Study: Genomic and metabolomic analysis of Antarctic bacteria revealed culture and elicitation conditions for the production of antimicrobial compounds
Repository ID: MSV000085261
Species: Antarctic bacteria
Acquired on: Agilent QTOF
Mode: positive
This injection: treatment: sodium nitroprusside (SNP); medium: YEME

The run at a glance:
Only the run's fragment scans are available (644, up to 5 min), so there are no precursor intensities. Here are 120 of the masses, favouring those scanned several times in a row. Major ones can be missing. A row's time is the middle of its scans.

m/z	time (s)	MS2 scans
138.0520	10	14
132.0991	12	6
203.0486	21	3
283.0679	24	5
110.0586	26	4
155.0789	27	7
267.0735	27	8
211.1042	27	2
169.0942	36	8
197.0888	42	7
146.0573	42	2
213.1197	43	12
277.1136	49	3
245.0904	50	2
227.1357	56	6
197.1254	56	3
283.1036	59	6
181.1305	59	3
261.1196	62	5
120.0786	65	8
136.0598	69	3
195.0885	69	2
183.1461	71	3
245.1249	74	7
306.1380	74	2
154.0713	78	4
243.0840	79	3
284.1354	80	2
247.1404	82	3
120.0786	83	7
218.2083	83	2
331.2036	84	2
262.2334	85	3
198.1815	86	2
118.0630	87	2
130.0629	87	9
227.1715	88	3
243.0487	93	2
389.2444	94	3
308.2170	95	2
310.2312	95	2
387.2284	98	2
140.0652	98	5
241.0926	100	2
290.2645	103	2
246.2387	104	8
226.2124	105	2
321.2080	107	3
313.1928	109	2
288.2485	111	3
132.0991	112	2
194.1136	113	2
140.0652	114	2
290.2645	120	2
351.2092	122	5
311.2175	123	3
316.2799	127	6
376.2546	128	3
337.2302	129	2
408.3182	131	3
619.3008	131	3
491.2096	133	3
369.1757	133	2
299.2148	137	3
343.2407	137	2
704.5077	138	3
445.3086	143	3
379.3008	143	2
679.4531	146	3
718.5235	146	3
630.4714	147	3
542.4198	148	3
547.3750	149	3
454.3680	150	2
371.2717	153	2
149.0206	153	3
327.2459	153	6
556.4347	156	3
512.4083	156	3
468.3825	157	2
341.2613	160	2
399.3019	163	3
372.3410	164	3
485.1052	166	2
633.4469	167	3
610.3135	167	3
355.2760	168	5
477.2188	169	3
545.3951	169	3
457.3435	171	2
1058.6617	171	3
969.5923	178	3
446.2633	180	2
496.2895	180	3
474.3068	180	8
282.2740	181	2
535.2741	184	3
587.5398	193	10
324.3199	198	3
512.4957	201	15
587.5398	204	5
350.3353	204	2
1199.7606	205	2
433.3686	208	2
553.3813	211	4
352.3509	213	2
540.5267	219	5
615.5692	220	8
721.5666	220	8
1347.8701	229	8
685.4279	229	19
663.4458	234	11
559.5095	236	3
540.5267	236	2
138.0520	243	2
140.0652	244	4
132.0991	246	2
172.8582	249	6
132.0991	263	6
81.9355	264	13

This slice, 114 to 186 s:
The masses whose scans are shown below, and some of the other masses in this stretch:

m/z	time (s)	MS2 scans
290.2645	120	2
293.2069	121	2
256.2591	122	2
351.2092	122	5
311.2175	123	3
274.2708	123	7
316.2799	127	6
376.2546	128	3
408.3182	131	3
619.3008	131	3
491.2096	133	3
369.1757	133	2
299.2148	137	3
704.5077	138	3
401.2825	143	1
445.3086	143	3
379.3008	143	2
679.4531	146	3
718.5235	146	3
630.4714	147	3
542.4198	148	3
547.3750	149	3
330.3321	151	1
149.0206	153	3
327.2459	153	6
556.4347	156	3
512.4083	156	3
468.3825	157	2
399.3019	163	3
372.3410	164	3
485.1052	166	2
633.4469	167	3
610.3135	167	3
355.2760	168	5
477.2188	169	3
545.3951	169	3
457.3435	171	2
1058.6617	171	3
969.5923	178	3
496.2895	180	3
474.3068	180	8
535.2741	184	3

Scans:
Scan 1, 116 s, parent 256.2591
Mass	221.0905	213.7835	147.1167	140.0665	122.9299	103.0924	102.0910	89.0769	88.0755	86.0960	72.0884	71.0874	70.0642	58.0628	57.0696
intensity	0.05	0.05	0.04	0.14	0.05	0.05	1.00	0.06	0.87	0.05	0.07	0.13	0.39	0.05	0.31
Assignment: C16H34NO+; most likely C16H33NO as [M+H]+. No structure assigned. Confidence 0.72.
Peak formulas, by exact mass:
  57.0696: C4H9+
  70.0642: C4H8N+
  86.0960: C5H12N+
  88.0755: C4H10NO+
  102.0910: C5H12NO+

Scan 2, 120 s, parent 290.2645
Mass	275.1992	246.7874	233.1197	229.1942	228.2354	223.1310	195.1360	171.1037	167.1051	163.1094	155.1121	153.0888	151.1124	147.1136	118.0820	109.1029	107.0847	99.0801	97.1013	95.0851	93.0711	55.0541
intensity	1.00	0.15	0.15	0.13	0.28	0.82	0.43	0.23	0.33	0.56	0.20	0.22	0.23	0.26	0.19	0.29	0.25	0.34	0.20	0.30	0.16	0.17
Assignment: Low-mass fragments fit 55.0541 C4H7+.

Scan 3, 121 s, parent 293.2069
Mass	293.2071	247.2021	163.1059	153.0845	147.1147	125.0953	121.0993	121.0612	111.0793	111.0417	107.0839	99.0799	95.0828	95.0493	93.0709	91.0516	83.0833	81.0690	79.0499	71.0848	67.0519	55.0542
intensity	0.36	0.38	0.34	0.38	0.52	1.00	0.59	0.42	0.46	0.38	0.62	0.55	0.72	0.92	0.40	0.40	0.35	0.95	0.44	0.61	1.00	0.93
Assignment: Tentative composition C18H29O3+. This scan alone may not settle the call. Confidence 0.84.
Peak formulas, by exact mass:
  55.0542: C4H7+
  71.0848: C5H11+
  81.0690: C6H9+
  93.0709: C7H9+
  95.0493: C6H7O+
  99.0799: C6H11O+
  107.0839: C8H11+
  111.0793: C7H11O+
  121.0993: C9H13+
  125.0953: C8H13O+
  147.1147: C11H15+
  293.2071: precursor

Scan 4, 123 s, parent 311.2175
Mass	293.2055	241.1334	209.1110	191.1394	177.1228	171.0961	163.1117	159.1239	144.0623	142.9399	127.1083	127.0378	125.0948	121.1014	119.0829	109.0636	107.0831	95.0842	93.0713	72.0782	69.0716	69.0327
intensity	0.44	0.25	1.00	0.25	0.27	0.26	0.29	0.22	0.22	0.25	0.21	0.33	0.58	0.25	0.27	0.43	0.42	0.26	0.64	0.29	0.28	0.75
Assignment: Tentative composition C18H31O4+. This scan alone may not settle the call. Much of the strong signal is not assigned to this ion.

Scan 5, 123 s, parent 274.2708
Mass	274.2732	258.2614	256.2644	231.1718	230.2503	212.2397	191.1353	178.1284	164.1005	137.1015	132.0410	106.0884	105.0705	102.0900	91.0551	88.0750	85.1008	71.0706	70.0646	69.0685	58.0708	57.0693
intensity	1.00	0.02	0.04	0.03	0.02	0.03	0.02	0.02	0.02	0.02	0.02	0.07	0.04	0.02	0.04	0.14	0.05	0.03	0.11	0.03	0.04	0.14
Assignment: [M+H]+ of C16H35NO2; a weak lead is Lauryldiethanolamine, CCCCCCCCCCCCN(CCO)CCO or something close to it. Confidence 0.56. Likely class: Organonitrogen compounds.
Peak formulas, by exact mass:
  57.0693: C4H9+
  69.0685: C5H9+
  70.0646: C4H8N+
  85.1008: C6H13+
  88.0750: C4H10NO+
  102.0900: C5H12NO+
  256.2644: C16H34NO+ loss of H2O
  274.2732: precursor

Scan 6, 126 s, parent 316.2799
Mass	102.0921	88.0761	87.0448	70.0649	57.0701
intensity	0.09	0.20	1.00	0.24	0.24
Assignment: Tentative composition C18H38NO3+. This scan alone may not settle the call. Confidence 0.76.
Peak formulas, by exact mass:
  57.0701: C4H9+
  70.0649: C4H8N+
  87.0448: C4H7O2+
  88.0761: C4H10NO+
  102.0921: C5H12NO+

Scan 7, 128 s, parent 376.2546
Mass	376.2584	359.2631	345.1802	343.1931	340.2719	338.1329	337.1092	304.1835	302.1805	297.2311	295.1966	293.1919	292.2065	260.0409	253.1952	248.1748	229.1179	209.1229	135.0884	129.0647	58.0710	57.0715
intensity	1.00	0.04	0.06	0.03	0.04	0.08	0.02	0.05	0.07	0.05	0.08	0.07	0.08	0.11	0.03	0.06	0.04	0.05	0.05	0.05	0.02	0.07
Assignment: Tentative composition C21H34N3O3+. This scan alone may not settle the call.

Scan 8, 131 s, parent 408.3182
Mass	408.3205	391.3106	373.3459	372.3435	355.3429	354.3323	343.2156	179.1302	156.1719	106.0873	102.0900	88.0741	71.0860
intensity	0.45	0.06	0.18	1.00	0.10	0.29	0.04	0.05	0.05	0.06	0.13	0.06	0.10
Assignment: Precursor loses HCl to 372.3435. Low-mass fragments fit 106.0873 C4H12NO2+, 88.0741 C4H10NO+, 71.0860 C5H11+.

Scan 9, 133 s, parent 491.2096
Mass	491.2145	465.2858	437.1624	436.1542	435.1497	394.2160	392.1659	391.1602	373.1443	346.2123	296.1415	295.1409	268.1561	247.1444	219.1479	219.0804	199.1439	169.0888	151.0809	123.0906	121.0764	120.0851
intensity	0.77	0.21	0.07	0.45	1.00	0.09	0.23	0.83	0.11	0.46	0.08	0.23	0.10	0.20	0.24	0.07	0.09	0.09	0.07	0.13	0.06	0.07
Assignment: Precursor loses C4H8 to 435.1497.

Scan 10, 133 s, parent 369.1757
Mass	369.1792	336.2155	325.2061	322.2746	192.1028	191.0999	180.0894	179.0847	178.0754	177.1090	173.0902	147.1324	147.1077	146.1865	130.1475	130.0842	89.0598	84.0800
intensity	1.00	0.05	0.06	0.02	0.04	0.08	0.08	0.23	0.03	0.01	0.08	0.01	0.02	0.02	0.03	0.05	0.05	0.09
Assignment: Composition C21H25N2O4+; not identified further. Confidence 0.98. Likely class: Fluorenes. This scan alone may not settle the call.
Peak formulas, by exact mass:
  84.0800: C5H10N+
  173.0902: C7H13N2O3+
  179.0847: C14H11+
  192.1028: C11H14NO2+
  369.1792: precursor

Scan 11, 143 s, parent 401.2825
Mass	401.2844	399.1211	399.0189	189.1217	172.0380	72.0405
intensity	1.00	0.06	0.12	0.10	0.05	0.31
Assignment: Composition C20H42NaO6+; not identified further. Another ion of the same compound would help confirm this.

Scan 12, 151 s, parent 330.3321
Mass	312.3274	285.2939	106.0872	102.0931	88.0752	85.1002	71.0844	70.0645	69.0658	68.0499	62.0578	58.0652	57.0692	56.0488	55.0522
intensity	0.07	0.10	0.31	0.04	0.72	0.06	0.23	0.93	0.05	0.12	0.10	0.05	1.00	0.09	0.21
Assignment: [M+H]+ of C20H43NO2; a weak lead is 2-[hexadecyl(2-hydroxyethyl)amino]ethanol, CCCCCCCCCCCCCCCCN(CCO)CCO or something close to it. Confidence 0.53.
Peak formulas, by exact mass:
  56.0488: C3H6N+
  57.0692: C4H9+
  58.0652: C3H8N+
  68.0499: C4H6N+
  70.0645: C4H8N+
  71.0844: C5H11+
  85.1002: C6H13+
  88.0752: C4H10NO+
  106.0872: C4H12NO2+
  312.3274: C20H42NO+ loss of H2O

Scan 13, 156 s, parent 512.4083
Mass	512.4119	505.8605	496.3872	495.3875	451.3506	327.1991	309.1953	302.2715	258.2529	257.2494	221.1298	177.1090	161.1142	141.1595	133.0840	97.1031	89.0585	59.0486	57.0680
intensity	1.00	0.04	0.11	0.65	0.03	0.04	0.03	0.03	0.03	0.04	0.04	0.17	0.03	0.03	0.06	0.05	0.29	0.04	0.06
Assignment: [M+NH4]+ of C26H54O8; a weak lead is Dodecylheptaglycol, CCCCCCCCCCCCOCCOCCOCCOCCOCCOCCOCCO or something close to it. Confidence 0.56. Likely class: Organooxygen compounds.
Peak formulas, by exact mass:
  59.0486: C3H7O+
  89.0585: C4H9O2+
  133.0840: C6H13O3+
  327.1991: C14H31O8+
  495.3875: C26H55O8+ loss of NH3
  496.3872: C25H54NO8+ loss of CH4
  512.4119: precursor

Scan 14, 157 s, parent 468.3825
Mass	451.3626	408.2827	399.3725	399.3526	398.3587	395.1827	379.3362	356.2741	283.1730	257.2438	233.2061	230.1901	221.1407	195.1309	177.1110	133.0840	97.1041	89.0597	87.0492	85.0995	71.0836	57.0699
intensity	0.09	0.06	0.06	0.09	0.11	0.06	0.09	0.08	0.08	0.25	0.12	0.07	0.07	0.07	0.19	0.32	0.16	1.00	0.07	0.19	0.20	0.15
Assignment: [M+NH4]+ of C31H46O2; a weak lead is Phylloquinone, CC(=CCC1=C(C)C(=O)c2ccccc2C1=O)CCCC(C)CCCC(C)CCCC(C)C or something close to it. Much of the strong signal is not assigned to this ion.

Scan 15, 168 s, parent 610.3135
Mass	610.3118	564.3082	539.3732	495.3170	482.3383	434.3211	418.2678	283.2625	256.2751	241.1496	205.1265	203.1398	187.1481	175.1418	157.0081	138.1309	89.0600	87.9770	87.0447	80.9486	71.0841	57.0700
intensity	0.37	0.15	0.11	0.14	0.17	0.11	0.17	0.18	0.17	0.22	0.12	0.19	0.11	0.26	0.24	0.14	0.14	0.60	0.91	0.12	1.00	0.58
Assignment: Precursor loses CH2O2 to 564.3082. Low-mass fragments fit 89.0600 C4H9O2+, 87.0447 C4H7O2+, 71.0841 C5H11+, 57.0700 C4H9+.

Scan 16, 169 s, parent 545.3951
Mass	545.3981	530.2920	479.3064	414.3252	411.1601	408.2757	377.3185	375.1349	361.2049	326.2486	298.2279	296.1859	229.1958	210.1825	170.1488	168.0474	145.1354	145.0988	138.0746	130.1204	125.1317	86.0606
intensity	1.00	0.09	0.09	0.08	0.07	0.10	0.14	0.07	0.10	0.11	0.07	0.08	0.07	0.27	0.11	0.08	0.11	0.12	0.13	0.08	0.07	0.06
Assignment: Low-mass fragments fit 125.1317 C9H17+, 86.0606 C4H8NO+.

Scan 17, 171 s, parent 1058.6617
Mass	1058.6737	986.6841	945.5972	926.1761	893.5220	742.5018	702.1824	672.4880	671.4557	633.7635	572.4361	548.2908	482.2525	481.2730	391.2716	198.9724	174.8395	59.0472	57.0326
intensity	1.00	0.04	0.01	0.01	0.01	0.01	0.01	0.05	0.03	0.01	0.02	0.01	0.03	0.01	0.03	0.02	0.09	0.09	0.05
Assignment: Composition C53H93N7NaO13+; not identified further. Confidence 0.97. Likely class: Peptidomimetics. This scan alone may not settle the call.
Peak formulas, by exact mass:
  57.0326: C3H5O+
  1058.6737: precursor

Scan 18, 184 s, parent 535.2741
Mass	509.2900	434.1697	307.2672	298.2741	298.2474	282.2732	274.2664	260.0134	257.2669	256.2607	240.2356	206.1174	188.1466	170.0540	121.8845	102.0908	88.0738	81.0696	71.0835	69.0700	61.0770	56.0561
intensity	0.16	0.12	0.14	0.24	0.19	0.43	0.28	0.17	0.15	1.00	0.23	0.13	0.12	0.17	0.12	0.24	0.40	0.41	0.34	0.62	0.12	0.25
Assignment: Low-mass fragments fit 170.0540 C6H8N3O3+, 88.0738 C4H10NO+, 69.0700 C5H9+, 61.0770 C2H9N2+.

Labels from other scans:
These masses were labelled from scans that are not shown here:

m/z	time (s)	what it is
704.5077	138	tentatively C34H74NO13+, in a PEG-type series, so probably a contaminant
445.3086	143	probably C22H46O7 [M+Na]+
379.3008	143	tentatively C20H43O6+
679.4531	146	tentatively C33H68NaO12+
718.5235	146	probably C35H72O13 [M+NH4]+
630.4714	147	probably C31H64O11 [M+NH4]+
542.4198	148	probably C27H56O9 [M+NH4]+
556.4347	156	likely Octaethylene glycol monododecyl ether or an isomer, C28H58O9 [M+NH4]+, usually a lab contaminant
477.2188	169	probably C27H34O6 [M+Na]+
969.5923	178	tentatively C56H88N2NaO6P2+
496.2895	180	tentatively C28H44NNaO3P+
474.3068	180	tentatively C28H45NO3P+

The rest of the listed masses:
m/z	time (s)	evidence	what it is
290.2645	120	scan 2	unlabelled
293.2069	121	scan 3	tentatively C18H29O3+
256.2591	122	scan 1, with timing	probably [M+H-H2O]+ of the molecule that gives 274.2708 (tentatively Lauryldiethanolamine or an isomer), usually a lab contaminant
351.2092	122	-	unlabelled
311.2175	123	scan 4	tentatively C18H31O4+ (the spectrum may be mixed)
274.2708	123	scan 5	tentatively Lauryldiethanolamine or an isomer, C16H35NO2 [M+H]+, usually a lab contaminant
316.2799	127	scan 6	tentatively C18H38NO3+
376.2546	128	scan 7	tentatively C21H34N3O3+
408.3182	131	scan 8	unlabelled
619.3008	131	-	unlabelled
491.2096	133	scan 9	unlabelled
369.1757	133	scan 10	probably C21H25N2O4+
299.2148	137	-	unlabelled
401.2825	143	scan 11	probably C20H42NaO6+
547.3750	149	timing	probably [M+Na]+ of the molecule that gives 542.4198 (C27H56O9)
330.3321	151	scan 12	tentatively 2-[hexadecyl(2-hydroxyethyl)amino]ethanol or an isomer, C20H43NO2 [M+H]+, usually a lab contaminant
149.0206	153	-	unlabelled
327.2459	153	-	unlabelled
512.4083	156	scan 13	tentatively Dodecylheptaglycol or an isomer, C26H54O8 [M+NH4]+, usually a lab contaminant
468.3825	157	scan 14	tentatively Phylloquinone or an isomer, C31H46O2 [M+NH4]+ (the spectrum may be mixed)
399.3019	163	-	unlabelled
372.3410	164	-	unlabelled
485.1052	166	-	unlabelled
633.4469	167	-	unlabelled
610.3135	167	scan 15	unlabelled
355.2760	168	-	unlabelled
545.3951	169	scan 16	unlabelled
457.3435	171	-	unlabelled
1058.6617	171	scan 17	probably C53H93N7NaO13+
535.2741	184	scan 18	unlabelled

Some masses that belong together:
- At 123 s, 2 masses probably come from one molecule, tentatively Lauryldiethanolamine or an isomer (C16H35NO2), usually a lab contaminant: 274.2708 [M+H]+ and 256.2591 [M+H-H2O]+.
- At 148 s, 2 masses probably come from one molecule, C27H56O9: 542.4198 [M+NH4]+ and 547.3750 [M+Na]+.